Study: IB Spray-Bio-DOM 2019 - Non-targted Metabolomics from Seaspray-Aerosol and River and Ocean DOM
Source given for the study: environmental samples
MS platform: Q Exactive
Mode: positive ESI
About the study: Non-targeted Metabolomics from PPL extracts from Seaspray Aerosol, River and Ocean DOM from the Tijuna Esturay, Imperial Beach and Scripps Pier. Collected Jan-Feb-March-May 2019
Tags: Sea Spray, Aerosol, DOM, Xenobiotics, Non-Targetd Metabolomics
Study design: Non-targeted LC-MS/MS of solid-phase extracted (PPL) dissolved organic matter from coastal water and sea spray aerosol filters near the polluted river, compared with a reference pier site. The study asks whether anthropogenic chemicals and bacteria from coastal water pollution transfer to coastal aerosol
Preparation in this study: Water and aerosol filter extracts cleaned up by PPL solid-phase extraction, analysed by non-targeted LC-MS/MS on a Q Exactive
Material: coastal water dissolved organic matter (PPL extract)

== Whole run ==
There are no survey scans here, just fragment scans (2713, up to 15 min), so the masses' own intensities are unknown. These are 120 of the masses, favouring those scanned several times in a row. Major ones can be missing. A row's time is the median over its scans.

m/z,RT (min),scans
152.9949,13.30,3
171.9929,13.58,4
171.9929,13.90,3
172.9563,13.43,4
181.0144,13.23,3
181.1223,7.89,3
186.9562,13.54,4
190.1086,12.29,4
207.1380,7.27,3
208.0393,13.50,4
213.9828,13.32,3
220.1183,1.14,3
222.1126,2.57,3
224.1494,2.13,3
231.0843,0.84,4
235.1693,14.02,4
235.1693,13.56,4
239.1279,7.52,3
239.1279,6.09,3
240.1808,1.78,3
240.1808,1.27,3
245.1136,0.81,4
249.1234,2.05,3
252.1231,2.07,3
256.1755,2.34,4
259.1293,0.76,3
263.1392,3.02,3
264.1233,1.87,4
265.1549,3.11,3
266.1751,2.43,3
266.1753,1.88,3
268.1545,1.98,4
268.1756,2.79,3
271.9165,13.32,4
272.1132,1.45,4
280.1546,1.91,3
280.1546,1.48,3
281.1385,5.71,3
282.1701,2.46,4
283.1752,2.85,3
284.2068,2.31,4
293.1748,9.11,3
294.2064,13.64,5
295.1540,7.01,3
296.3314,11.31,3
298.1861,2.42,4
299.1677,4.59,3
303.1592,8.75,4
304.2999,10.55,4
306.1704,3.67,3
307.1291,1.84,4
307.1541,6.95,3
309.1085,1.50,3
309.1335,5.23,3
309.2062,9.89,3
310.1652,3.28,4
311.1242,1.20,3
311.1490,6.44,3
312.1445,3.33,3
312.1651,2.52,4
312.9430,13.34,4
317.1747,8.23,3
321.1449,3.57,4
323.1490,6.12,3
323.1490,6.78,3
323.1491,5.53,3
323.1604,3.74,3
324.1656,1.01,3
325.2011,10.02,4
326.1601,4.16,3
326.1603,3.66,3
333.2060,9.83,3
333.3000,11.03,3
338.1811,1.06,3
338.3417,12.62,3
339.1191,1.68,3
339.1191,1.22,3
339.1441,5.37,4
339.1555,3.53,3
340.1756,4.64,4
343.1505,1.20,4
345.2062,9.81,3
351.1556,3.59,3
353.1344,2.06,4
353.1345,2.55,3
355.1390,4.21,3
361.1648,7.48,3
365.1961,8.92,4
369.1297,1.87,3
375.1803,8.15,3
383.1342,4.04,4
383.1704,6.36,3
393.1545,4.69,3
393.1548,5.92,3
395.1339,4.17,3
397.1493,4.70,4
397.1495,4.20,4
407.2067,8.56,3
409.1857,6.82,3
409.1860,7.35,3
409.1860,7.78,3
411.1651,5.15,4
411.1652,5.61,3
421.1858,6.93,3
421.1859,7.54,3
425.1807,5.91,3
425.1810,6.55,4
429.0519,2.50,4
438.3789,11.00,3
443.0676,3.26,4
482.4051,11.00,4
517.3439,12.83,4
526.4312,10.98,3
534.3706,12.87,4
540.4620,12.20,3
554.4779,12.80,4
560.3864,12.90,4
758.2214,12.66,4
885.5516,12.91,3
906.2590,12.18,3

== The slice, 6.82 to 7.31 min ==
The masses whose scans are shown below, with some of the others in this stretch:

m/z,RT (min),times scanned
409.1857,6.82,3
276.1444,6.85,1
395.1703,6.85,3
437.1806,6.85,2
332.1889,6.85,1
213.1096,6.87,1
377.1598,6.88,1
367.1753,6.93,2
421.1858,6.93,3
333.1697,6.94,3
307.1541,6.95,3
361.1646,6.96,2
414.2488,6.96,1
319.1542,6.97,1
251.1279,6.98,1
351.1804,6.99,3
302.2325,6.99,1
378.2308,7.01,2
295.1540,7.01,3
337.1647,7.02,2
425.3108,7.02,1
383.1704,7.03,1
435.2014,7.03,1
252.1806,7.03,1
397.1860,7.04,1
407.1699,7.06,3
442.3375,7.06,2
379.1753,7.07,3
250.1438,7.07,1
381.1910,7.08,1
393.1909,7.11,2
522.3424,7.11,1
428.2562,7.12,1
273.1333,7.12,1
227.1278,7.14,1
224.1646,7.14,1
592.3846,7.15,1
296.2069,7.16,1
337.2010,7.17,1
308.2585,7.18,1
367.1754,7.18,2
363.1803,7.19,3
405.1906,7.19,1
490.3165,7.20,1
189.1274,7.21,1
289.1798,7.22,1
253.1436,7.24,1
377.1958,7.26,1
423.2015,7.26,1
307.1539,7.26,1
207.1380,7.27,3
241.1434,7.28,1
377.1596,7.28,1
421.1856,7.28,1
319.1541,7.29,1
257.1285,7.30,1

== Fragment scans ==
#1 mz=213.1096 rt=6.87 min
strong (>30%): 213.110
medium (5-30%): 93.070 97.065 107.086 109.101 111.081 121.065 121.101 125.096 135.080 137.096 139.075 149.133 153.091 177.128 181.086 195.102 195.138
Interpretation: Tentative composition C9H18NaO4+. Estimated probability 0.64.
Fragment ions: 213.110 precursor; 153.091 C9H13O2+; 139.075 C8H11O2+; 137.096 C9H13O+; 135.080 C9H11O+; 125.096 C8H13O+; 121.101 C9H13+; 121.065 C8H9O+; 111.081 C7H11O+; 109.101 C8H13+; 107.086 C8H11+; 97.065 C6H9O+; 93.070 C7H9+

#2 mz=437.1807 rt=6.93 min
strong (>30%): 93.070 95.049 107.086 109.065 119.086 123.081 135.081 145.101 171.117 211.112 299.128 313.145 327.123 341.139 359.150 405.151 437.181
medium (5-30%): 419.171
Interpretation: C22H29O9+; most likely C22H28O9 as [M+H]+. No structure assigned. Estimated probability 0.82.
Fragment ions: 437.181 precursor; 419.171 C22H27O8+ (H2O lost); 359.150 C20H23O6+ (C2H6O3 lost); 341.139 C20H21O5+; 327.123 C19H19O5+; 313.145 C19H21O4+; 299.128 C18H19O4+; 211.112 C15H15O+; 171.117 C13H15+; 145.101 C11H13+; 135.081 C9H11O+; 123.081 C8H11O+; 119.086 C9H11+; 109.065 C7H9O+; 107.086 C8H11+; 95.049 C6H7O+; 93.070 C7H9+

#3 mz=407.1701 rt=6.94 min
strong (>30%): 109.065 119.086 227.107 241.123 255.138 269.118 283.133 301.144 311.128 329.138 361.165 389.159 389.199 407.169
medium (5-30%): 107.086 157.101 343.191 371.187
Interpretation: C21H27O8+; most likely C21H26O8 as [M+H]+. No structure assigned. Estimated probability 0.75.
Fragment ions: 407.169 precursor; 389.159 C21H25O7+ (H2O lost); 361.165 C20H25O6+ (CH2O2 lost); 329.138 C19H21O5+ (C2H6O3 lost); 311.128 C19H19O4+; 301.144 C18H21O4+; 283.133 C18H19O3+; 269.118 C17H17O3+; 255.138 C17H19O2+; 241.123 C16H17O2+; 227.107 C15H15O2+; 157.101 C12H13+; 119.086 C9H11+; 109.065 C7H9O+; 107.086 C8H11+

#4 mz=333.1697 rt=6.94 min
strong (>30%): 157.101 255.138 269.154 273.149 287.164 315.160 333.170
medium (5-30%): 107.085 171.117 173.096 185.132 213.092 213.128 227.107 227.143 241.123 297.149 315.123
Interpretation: The ion is C19H25O5+. Estimated probability 1.00.
Fragment ions: 333.170 precursor; 315.160 C19H23O4+ (H2O lost); 297.149 C19H21O3+ (2 H2O lost); 287.164 C18H23O3+ (CH2O2 lost); 273.149 C17H21O3+ (C2H4O2 lost); 269.154 C18H21O2+ (CH2O2 + H2O lost); 255.138 C17H19O2+ (C2H6O3 lost); 241.123 C16H17O2+ (C3H8O3 lost); 227.143 C16H19O+; 227.107 C15H15O2+; 213.128 C15H17O+; 213.092 C14H13O2+; 185.132 C14H17+; 173.096 C12H13O+; 171.117 C13H15+; 157.101 C12H13+; 107.085 C8H11+

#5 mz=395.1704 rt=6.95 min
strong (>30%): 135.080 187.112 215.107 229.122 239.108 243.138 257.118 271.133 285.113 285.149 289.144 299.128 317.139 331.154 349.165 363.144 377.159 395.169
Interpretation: C20H27O8+; most likely C20H26O8 as [M+H]+. No structure assigned. Estimated probability 0.96.
Fragment ions: 395.169 precursor; 377.159 C20H25O7+ (H2O lost); 363.144 C19H23O7+ (CH4O lost); 349.165 C19H25O6+ (CH2O2 lost); 331.154 C19H23O5+ (CH2O2 + H2O lost); 317.139 C18H21O5+ (C2H6O3 lost); 299.128 C18H19O4+; 289.144 C17H21O4+; 285.149 C18H21O3+; 285.113 C17H17O4+; 271.133 C17H19O3+; 257.118 C16H17O3+; 243.138 C16H19O2+; 229.122 C15H17O2+; 215.107 C14H15O2+; 187.112 C13H15O+; 135.080 C9H11O+

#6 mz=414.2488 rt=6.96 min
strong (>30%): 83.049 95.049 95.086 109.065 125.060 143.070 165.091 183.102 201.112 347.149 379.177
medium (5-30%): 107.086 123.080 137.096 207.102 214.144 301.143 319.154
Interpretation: C21H36NO7+; most likely C21H35NO7 as [M+H]+. No structure assigned. Estimated probability 0.87.
Fragment ions: 319.154 C18H23O5+; 301.143 C18H21O4+; 214.144 C11H20NO3+; 207.102 C12H15O3+; 201.112 C10H17O4+; 183.102 C10H15O3+; 165.091 C10H13O2+; 143.070 C7H11O3+; 137.096 C9H13O+; 125.060 C7H9O2+; 123.080 C8H11O+; 109.065 C7H9O+; 107.086 C8H11+; 95.086 C7H11+; 95.049 C6H7O+; 83.049 C5H7O+

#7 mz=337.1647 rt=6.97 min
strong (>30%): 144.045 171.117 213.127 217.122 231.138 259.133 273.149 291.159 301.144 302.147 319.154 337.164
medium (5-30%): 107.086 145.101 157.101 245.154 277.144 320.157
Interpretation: C18H25O6+; most likely C18H24O6 as [M+H]+. No structure assigned. Estimated probability 0.92.
Fragment ions: 337.164 precursor; 319.154 C18H23O5+ (H2O lost); 301.144 C18H21O4+ (2 H2O lost); 291.159 C17H23O4+ (CH2O2 lost); 277.144 C16H21O4+ (C2H4O2 lost); 273.149 C17H21O3+ (CH2O2 + H2O lost); 259.133 C16H19O3+ (C2H6O3 lost); 245.154 C16H21O2+ (C2H4O4 lost); 231.138 C15H19O2+; 217.122 C14H17O2+; 213.127 C15H17O+; 171.117 C13H15+; 157.101 C12H13+; 145.101 C11H13+; 107.086 C8H11+

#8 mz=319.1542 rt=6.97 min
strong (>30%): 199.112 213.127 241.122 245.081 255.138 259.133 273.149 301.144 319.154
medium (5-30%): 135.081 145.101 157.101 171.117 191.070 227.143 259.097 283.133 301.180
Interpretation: The ion is C18H23O5+. Estimated probability 1.00.
Fragment ions: 319.154 precursor; 301.144 C18H21O4+ (H2O lost); 283.133 C18H19O3+ (2 H2O lost); 273.149 C17H21O3+ (CH2O2 lost); 259.133 C16H19O3+ (C2H4O2 lost); 259.097 C15H15O4+ (C3H8O lost); 255.138 C17H19O2+ (CH2O2 + H2O lost); 245.081 C14H13O4+ (C4H10O lost); 241.122 C16H17O2+ (C2H6O3 lost); 227.143 C16H19O+ (C2H4O4 lost); 213.127 C15H17O+; 199.112 C14H15O+; 191.070 C11H11O3+; 171.117 C13H15+; 157.101 C12H13+; 145.101 C11H13+; 135.081 C9H11O+

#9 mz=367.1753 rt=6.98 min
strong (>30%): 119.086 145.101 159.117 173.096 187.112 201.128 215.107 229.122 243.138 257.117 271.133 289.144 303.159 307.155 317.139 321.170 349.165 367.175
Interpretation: C19H27O7+; most likely C19H26O7 as [M+H]+. No structure assigned. Estimated probability 0.94.
Fragment ions: 367.175 precursor; 349.165 C19H25O6+ (H2O lost); 321.170 C18H25O5+ (CH2O2 lost); 317.139 C18H21O5+; 307.155 C17H23O5+ (C2H4O2 lost); 303.159 C18H23O4+ (CH2O2 + H2O lost); 289.144 C17H21O4+ (C2H6O3 lost); 271.133 C17H19O3+; 257.117 C16H17O3+; 243.138 C16H19O2+; 229.122 C15H17O2+; 215.107 C14H15O2+; 201.128 C14H17O+; 187.112 C13H15O+; 173.096 C12H13O+; 159.117 C12H15+; 145.101 C11H13+; 119.086 C9H11+

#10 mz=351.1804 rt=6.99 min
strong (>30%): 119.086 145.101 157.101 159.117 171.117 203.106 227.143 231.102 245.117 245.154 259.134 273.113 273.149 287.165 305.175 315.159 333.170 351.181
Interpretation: The ion is C19H27O6+. Estimated probability 1.00.
Fragment ions: 351.181 precursor; 333.170 C19H25O5+ (H2O lost); 315.159 C19H23O4+ (2 H2O lost); 305.175 C18H25O4+ (CH2O2 lost); 287.165 C18H23O3+ (CH2O2 + H2O lost); 273.149 C17H21O3+ (C2H6O3 lost); 273.113 C16H17O4+; 259.134 C16H19O3+ (C3H8O3 lost); 245.154 C16H21O2+; 245.117 C15H17O3+; 231.102 C14H15O3+; 227.143 C16H19O+; 203.106 C13H15O2+; 171.117 C13H15+; 159.117 C12H15+; 157.101 C12H13+; 145.101 C11H13+; 119.086 C9H11+

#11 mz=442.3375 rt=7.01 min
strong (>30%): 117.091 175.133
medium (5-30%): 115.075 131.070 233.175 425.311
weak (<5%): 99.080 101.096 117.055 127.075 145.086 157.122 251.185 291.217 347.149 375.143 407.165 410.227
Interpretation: Tentatively PPG (7), CC(O)COC(C)COC(C)COC(C)COC(C)COC(C)COC(C)CO (C21H44O8, [M+NH4]+). Estimated probability 0.66. Likely class: Organooxygen compounds.
Fragment ions: 425.311 C21H45O8+ (NH3 lost); 233.175 C12H25O4+; 175.133 C9H19O3+; 131.070 C6H11O3+; 117.091 C6H13O2+; 117.055 C5H9O3+; 115.075 C6H11O2+; 99.080 C6H11O+
Ranked candidates for C21H44O8 [M+NH4]+: PPG (7), CC(O)COC(C)COC(C)COC(C)COC(C)COC(C)COC(C)CO, p=66%; CC(O)COCC(C)OCC(C)OCC(C)OCC(C)OCC(C)OCC(C)O, p=4%; none of these, p=30%

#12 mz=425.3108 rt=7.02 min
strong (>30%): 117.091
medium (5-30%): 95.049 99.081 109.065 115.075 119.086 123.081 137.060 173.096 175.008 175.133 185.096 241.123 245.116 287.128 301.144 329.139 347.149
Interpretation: Appears at about the same time as scan 11, and together they fit one molecule, C21H44O8, as [M+NH4]+ there and [M+H]+ here. Likely PPG (7), CC(O)COC(C)COC(C)COC(C)COC(C)COC(C)COC(C)CO (C21H44O8, [M+H]+). Estimated probability 0.80. Likely class: Organooxygen compounds.
Fragment ions: 185.096 C13H13O+; 175.133 C9H19O3+; 173.096 C12H13O+; 137.060 C8H9O2+; 123.081 C8H11O+; 119.086 C9H11+; 117.091 C6H13O2+; 115.075 C6H11O2+; 109.065 C7H9O+; 99.081 C6H11O+; 95.049 C6H7O+
Ranked candidates for C21H44O8 [M+H]+: PPG (7), CC(O)COC(C)COC(C)COC(C)COC(C)COC(C)COC(C)CO, p=80%; none of these, p=20%

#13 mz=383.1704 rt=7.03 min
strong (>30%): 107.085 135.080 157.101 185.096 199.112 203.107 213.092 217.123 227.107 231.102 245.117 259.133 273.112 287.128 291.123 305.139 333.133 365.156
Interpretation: C19H27O8+; most likely C19H26O8 as [M+H]+. No structure assigned. Estimated probability 0.95.
Fragment ions: 333.133 C18H21O6+; 305.139 C17H21O5+ (C2H6O3 lost); 291.123 C16H19O5+ (C3H8O3 lost); 287.128 C17H19O4+; 273.112 C16H17O4+; 259.133 C16H19O3+; 245.117 C15H17O3+; 231.102 C14H15O3+; 217.123 C14H17O2+; 203.107 C13H15O2+; 199.112 C14H15O+; 185.096 C13H13O+; 157.101 C12H13+; 135.080 C9H11O+; 107.085 C8H11+

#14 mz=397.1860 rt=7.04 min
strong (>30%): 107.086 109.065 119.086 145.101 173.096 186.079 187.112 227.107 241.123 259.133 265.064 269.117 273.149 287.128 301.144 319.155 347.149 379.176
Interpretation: Tentative composition C20H29O8+. Estimated probability 0.59.
Fragment ions: 379.176 C20H27O7+ (H2O lost); 347.149 C19H23O6+; 319.155 C18H23O5+ (C2H6O3 lost); 301.144 C18H21O4+; 287.128 C17H19O4+; 273.149 C17H21O3+; 269.117 C17H17O3+; 259.133 C16H19O3+; 187.112 C13H15O+; 173.096 C12H13O+; 145.101 C11H13+; 119.086 C9H11+; 109.065 C7H9O+; 107.086 C8H11+

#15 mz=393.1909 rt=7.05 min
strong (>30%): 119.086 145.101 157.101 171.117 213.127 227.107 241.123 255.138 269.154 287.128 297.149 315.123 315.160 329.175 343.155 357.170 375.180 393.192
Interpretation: C21H29O7+; most likely C21H28O7 as [M+H]+. No structure assigned. Estimated probability 0.75.
Fragment ions: 393.192 precursor; 375.180 C21H27O6+ (H2O lost); 357.170 C21H25O5+ (2 H2O lost); 343.155 C20H23O5+; 329.175 C20H25O4+ (CH2O2 + H2O lost); 315.160 C19H23O4+ (C2H6O3 lost); 315.123 C18H19O5+; 297.149 C19H21O3+; 287.128 C17H19O4+; 269.154 C18H21O2+; 255.138 C17H19O2+; 241.123 C16H17O2+; 227.107 C15H15O2+; 213.127 C15H17O+; 171.117 C13H15+; 157.101 C12H13+; 145.101 C11H13+; 119.086 C9H11+

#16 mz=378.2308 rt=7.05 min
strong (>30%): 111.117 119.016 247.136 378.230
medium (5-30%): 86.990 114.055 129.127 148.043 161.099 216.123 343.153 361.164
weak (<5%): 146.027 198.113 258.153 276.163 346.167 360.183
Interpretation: Tentative composition C18H36NO5S+. Estimated probability 0.53.
Fragment ions: 378.230 precursor; 276.163 C13H26NO3S+; 258.153 C13H24NO2S+; 247.136 C12H23O3S+; 216.123 C10H18NO4+; 161.099 C8H17OS+; 148.043 C5H10NO2S+; 146.027 C5H8NO2S+; 129.127 C8H17O+; 119.016 C4H7O2S+; 114.055 C5H8NO2+; 111.117 C8H15+; 86.990 C3H3OS+

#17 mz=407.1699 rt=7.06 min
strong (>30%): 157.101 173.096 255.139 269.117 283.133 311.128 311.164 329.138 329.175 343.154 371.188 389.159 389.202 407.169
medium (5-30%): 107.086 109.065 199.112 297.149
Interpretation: The ion is C21H27O8+. Possibly formed in the source. Estimated probability 0.99.
Fragment ions: 407.169 precursor; 389.159 C21H25O7+ (H2O lost); 343.154 C20H23O5+ (CH2O2 + H2O lost); 329.175 C20H25O4+ (CH2O4 lost); 329.138 C19H21O5+ (C2H6O3 lost); 311.164 C20H23O3+ (CH4O5 lost); 311.128 C19H19O4+; 297.149 C19H21O3+; 283.133 C18H19O3+; 269.117 C17H17O3+; 255.139 C17H19O2+; 199.112 C14H15O+; 173.096 C12H13O+; 157.101 C12H13+; 109.065 C7H9O+; 107.086 C8H11+

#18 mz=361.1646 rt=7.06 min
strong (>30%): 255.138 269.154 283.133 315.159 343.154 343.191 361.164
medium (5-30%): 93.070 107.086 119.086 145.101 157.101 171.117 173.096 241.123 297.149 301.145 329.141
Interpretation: The ion is C20H25O6+. Possibly formed in the source. Estimated probability 1.00.
Fragment ions: 361.164 precursor; 343.154 C20H23O5+ (H2O lost); 315.159 C19H23O4+ (CH2O2 lost); 301.145 C18H21O4+ (C2H4O2 lost); 297.149 C19H21O3+ (CH2O2 + H2O lost); 283.133 C18H19O3+ (C2H6O3 lost); 269.154 C18H21O2+ (C2H4O4 lost); 255.138 C17H19O2+; 241.123 C16H17O2+; 173.096 C12H13O+; 171.117 C13H15+; 157.101 C12H13+; 145.101 C11H13+; 119.086 C9H11+; 107.086 C8H11+; 93.070 C7H9+

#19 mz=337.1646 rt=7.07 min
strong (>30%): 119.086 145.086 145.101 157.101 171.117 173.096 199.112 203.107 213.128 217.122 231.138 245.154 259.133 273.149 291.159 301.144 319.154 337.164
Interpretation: C18H25O6+; most likely C18H24O6 as [M+H]+. No structure assigned. Estimated probability 0.90.
Fragment ions: 337.164 precursor; 319.154 C18H23O5+ (H2O lost); 301.144 C18H21O4+ (2 H2O lost); 291.159 C17H23O4+ (CH2O2 lost); 273.149 C17H21O3+ (CH2O2 + H2O lost); 259.133 C16H19O3+ (C2H6O3 lost); 245.154 C16H21O2+ (C2H4O4 lost); 231.138 C15H19O2+; 217.122 C14H17O2+; 213.128 C15H17O+; 203.107 C13H15O2+; 199.112 C14H15O+; 173.096 C12H13O+; 171.117 C13H15+; 157.101 C12H13+; 145.101 C11H13+; 145.086 C7H13O3+; 119.086 C9H11+

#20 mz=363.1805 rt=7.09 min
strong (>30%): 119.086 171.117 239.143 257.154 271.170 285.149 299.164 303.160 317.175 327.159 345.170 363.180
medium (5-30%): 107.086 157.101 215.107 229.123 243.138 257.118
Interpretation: The ion is C20H27O6+. Estimated probability 1.00.
Fragment ions: 363.180 precursor; 345.170 C20H25O5+ (H2O lost); 327.159 C20H23O4+ (2 H2O lost); 317.175 C19H25O4+ (CH2O2 lost); 303.160 C18H23O4+ (C2H4O2 lost); 299.164 C19H23O3+ (CH2O2 + H2O lost); 285.149 C18H21O3+ (C2H6O3 lost); 271.170 C18H23O2+ (C2H4O4 lost); 257.154 C17H21O2+; 257.118 C16H17O3+; 243.138 C16H19O2+; 239.143 C17H19O+; 229.123 C15H17O2+; 215.107 C14H15O2+; 171.117 C13H15+; 157.101 C12H13+; 119.086 C9H11+; 107.086 C8H11+

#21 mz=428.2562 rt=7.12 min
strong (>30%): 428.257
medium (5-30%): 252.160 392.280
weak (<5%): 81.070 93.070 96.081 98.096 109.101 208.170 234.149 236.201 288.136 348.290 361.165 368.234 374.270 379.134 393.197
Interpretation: Precursor loses HCl to 392.280, HPO3 to 348.290. Low-mass fragments fit 109.101 C8H13+, 98.096 C6H12N+, 96.081 C6H10N+.

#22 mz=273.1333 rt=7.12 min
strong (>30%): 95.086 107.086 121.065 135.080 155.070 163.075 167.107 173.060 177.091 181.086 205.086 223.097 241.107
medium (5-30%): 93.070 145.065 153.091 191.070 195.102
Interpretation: C13H21O6+; most likely C13H20O6 as [M+H]+. No structure assigned. Estimated probability 0.98.
Fragment ions: 241.107 C12H17O5+ (CH4O lost); 223.097 C12H15O4+; 205.086 C12H13O3+; 195.102 C11H15O3+ (C2H6O3 lost); 191.070 C11H11O3+; 181.086 C10H13O3+ (C3H8O3 lost); 177.091 C11H13O2+; 173.060 C11H9O2+; 167.107 C10H15O2+; 163.075 C10H11O2+; 155.070 C8H11O3+; 153.091 C9H13O2+; 145.065 C10H9O+; 135.080 C9H11O+; 121.065 C8H9O+; 107.086 C8H11+; 95.086 C7H11+; 93.070 C7H9+

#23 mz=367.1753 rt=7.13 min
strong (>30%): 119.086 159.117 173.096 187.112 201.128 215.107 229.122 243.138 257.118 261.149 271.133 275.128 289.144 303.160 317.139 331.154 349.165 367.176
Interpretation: The ion is C19H27O7+. Estimated probability 1.00.
Fragment ions: 367.176 precursor; 349.165 C19H25O6+ (H2O lost); 331.154 C19H23O5+ (2 H2O lost); 317.139 C18H21O5+; 303.160 C18H23O4+ (CH2O2 + H2O lost); 289.144 C17H21O4+ (C2H6O3 lost); 275.128 C16H19O4+ (C3H8O3 lost); 271.133 C17H19O3+; 261.149 C16H21O3+; 257.118 C16H17O3+; 243.138 C16H19O2+; 229.122 C15H17O2+; 215.107 C14H15O2+; 201.128 C14H17O+; 187.112 C13H15O+; 173.096 C12H13O+; 159.117 C12H15+; 119.086 C9H11+

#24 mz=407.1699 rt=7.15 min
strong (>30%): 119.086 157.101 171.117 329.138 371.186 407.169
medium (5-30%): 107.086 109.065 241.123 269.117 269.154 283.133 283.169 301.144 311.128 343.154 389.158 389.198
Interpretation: C21H27O8+; most likely C21H26O8 as [M+H]+. No structure assigned. Estimated probability 0.79.
Fragment ions: 407.169 precursor; 343.154 C20H23O5+ (CH2O2 + H2O lost); 329.138 C19H21O5+ (C2H6O3 lost); 311.128 C19H19O4+; 301.144 C18H21O4+; 283.169 C19H23O2+; 283.133 C18H19O3+; 269.154 C18H21O2+; 269.117 C17H17O3+; 241.123 C16H17O2+; 171.117 C13H15+; 157.101 C12H13+; 119.086 C9H11+; 109.065 C7H9O+; 107.086 C8H11+

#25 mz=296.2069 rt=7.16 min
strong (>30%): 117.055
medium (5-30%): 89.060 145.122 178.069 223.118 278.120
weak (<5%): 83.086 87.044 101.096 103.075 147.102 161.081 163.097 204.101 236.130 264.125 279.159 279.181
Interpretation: Tentatively methyl 2-[2-[2-(2-butoxyethoxy)ethoxy]ethoxy]acetate, CCCCOCCOCCOCCOCC(=O)OC (C13H26O6, [M+NH4]+). Estimated probability 0.65.
Fragment ions: 223.118 C9H19O6+ (C4H11N lost); 145.122 C8H17O2+; 117.055 C5H9O3+; 101.096 C6H13O+; 89.060 C4H9O2+
Ranked candidates for C13H26O6 [M+NH4]+: methyl 2-[2-[2-(2-butoxyethoxy)ethoxy]ethoxy]acetate, CCCCOCCOCCOCCOCC(=O)OC, p=65%; none of these, p=35%

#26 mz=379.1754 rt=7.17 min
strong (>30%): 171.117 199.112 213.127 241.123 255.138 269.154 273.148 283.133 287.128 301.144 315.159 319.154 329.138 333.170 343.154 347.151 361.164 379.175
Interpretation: C20H27O7+; most likely C20H26O7 as [M+H]+. No structure assigned. Estimated probability 0.90.
Fragment ions: 379.175 precursor; 361.164 C20H25O6+ (H2O lost); 343.154 C20H23O5+ (2 H2O lost); 333.170 C19H25O5+ (CH2O2 lost); 329.138 C19H21O5+; 319.154 C18H23O5+ (C2H4O2 lost); 315.159 C19H23O4+ (CH2O2 + H2O lost); 301.144 C18H21O4+ (C2H6O3 lost); 287.128 C17H19O4+ (C3H8O3 lost); 283.133 C18H19O3+; 273.148 C17H21O3+; 269.154 C18H21O2+; 255.138 C17H19O2+; 241.123 C16H17O2+; 213.127 C15H17O+; 199.112 C14H15O+; 171.117 C13H15+

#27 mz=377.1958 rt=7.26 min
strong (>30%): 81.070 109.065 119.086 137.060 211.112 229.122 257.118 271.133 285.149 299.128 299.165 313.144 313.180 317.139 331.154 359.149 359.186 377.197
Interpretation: C21H29O6+; most likely C21H28O6 as [M+H]+. No structure assigned. Estimated probability 0.85.
Fragment ions: 377.197 precursor; 359.186 C21H27O5+ (H2O lost); 331.154 C19H23O5+ (C2H6O lost); 317.139 C18H21O5+ (C3H8O lost); 313.180 C20H25O3+ (CH2O2 + H2O lost); 313.144 C19H21O4+; 299.165 C19H23O3+ (C2H6O3 lost); 299.128 C18H19O4+; 285.149 C18H21O3+ (C3H8O3 lost); 271.133 C17H19O3+; 257.118 C16H17O3+; 229.122 C15H17O2+; 211.112 C15H15O+; 137.060 C8H9O2+; 119.086 C9H11+; 109.065 C7H9O+; 81.070 C6H9+

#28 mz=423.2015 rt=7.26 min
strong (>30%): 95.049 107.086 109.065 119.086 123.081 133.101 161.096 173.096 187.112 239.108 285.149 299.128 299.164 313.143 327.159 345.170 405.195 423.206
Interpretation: C22H31O8+; most likely C22H30O8 as [M+H]+. No structure assigned. Estimated probability 0.83.
Fragment ions: 423.206 precursor; 345.170 C20H25O5+ (C2H6O3 lost); 327.159 C20H23O4+; 313.143 C19H21O4+; 299.164 C19H23O3+; 285.149 C18H21O3+; 187.112 C13H15O+; 173.096 C12H13O+; 161.096 C11H13O+; 133.101 C10H13+; 123.081 C8H11O+; 119.086 C9H11+; 109.065 C7H9O+; 107.086 C8H11+; 95.049 C6H7O+

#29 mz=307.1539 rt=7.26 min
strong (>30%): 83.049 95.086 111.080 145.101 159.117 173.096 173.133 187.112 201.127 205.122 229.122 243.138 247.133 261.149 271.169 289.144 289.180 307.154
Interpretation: The ion is C17H23O5+. Estimated probability 1.00.
Fragment ions: 307.154 precursor; 289.144 C17H21O4+ (H2O lost); 261.149 C16H21O3+ (CH2O2 lost); 247.133 C15H19O3+ (C2H4O2 lost); 243.138 C16H19O2+ (CH2O2 + H2O lost); 229.122 C15H17O2+ (C2H6O3 lost); 205.122 C13H17O2+; 201.127 C14H17O+; 187.112 C13H15O+; 173.133 C13H17+; 173.096 C12H13O+; 159.117 C12H15+; 145.101 C11H13+; 111.080 C7H11O+; 95.086 C7H11+; 83.049 C5H7O+

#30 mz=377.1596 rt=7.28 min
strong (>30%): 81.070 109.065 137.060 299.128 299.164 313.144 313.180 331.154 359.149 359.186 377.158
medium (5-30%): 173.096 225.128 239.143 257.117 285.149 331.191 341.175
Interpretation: The ion is C20H25O7+. Estimated probability 1.00.
Fragment ions: 377.158 precursor; 359.149 C20H23O6+ (H2O lost); 331.154 C19H23O5+ (CH2O2 lost); 313.144 C19H21O4+ (CH2O2 + H2O lost); 299.164 C19H23O3+ (CH2O4 lost); 299.128 C18H19O4+ (C2H6O3 lost); 285.149 C18H21O3+ (C2H4O4 lost); 257.117 C16H17O3+; 239.143 C17H19O+; 225.128 C16H17O+; 173.096 C12H13O+; 137.060 C8H9O2+; 109.065 C7H9O+; 81.070 C6H9+

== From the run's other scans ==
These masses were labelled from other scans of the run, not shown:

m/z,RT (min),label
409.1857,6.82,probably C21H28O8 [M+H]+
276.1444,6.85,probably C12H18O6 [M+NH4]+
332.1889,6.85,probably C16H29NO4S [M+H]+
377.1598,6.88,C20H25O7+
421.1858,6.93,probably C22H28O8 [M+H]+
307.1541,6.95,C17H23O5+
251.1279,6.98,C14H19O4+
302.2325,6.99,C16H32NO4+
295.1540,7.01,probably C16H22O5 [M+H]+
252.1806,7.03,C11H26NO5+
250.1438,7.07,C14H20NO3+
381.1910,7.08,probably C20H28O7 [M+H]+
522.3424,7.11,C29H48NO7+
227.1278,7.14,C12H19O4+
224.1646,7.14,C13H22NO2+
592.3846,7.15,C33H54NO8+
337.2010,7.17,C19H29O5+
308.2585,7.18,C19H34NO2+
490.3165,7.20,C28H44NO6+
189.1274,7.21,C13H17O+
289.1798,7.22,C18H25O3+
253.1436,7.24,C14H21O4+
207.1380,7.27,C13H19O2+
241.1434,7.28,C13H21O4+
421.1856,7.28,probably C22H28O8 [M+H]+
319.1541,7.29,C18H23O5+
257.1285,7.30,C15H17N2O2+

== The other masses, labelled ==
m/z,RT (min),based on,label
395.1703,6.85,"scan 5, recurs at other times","probably C20H26O8 [M+H]+ (perhaps background, or a peak's tail)"
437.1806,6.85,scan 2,probably C22H28O9 [M+H]+
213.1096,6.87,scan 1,tentatively C9H18NaO4+
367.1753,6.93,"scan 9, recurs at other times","probably C19H26O7 [M+H]+ (perhaps background, or a peak's tail)"
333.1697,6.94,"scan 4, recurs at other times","C19H25O5+ (perhaps background, or a peak's tail)"
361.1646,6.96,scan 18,C20H25O6+
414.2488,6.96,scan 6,probably C21H35NO7 [M+H]+
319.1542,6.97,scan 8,C18H23O5+
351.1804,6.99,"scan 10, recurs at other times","C19H27O6+ (perhaps background, or a peak's tail)"
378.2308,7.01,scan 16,tentatively C18H36NO5S+
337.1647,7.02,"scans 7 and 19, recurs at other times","probably C18H24O6 [M+H]+ (perhaps background, or a peak's tail)"
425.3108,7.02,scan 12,"likely PPG (7), C21H44O8 [M+H]+, usually a lab contaminant"
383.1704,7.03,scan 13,probably C19H26O8 [M+H]+
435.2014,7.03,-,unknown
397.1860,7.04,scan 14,tentatively C20H29O8+
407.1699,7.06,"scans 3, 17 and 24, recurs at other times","probably C21H26O8 [M+H]+ (perhaps background, or a peak's tail)"
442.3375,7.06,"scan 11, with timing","probably [M+NH4]+ of the molecule that gives 425.3108 (likely PPG (7)), usually a lab contaminant"
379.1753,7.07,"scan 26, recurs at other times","probably C20H26O7 [M+H]+ (perhaps background, or a peak's tail)"
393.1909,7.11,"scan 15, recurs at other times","probably C21H28O7 [M+H]+ (perhaps background, or a peak's tail)"
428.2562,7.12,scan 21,unknown
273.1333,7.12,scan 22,probably C13H20O6 [M+H]+
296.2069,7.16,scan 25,"tentatively methyl 2-[2-[2-(2-butoxyethoxy)ethoxy]ethoxy]acetate, C13H26O6 [M+NH4]+, usually a lab contaminant"
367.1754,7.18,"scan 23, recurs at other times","C19H27O7+ (perhaps background, or a peak's tail)"
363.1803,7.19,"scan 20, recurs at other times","C20H27O6+ (perhaps background, or a peak's tail)"
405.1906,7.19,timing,probably [M+H-H2O]+ of the molecule that gives 423.2015 (C22H30O8)
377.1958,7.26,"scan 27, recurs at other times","probably C21H28O6 [M+H]+ (perhaps background, or a peak's tail)"
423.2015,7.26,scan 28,probably C22H30O8 [M+H]+
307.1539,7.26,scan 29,C17H23O5+
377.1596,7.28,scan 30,C20H25O7+

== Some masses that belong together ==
- At 7.02 min, 2 masses probably come from one molecule, likely PPG (7) (C21H44O8), usually a lab contaminant: 425.3108 [M+H]+ and 442.3375 [M+NH4]+.
- At 7.26 min, 2 masses probably come from one molecule, C22H30O8: 423.2015 [M+H]+ and 405.1906 [M+H-H2O]+.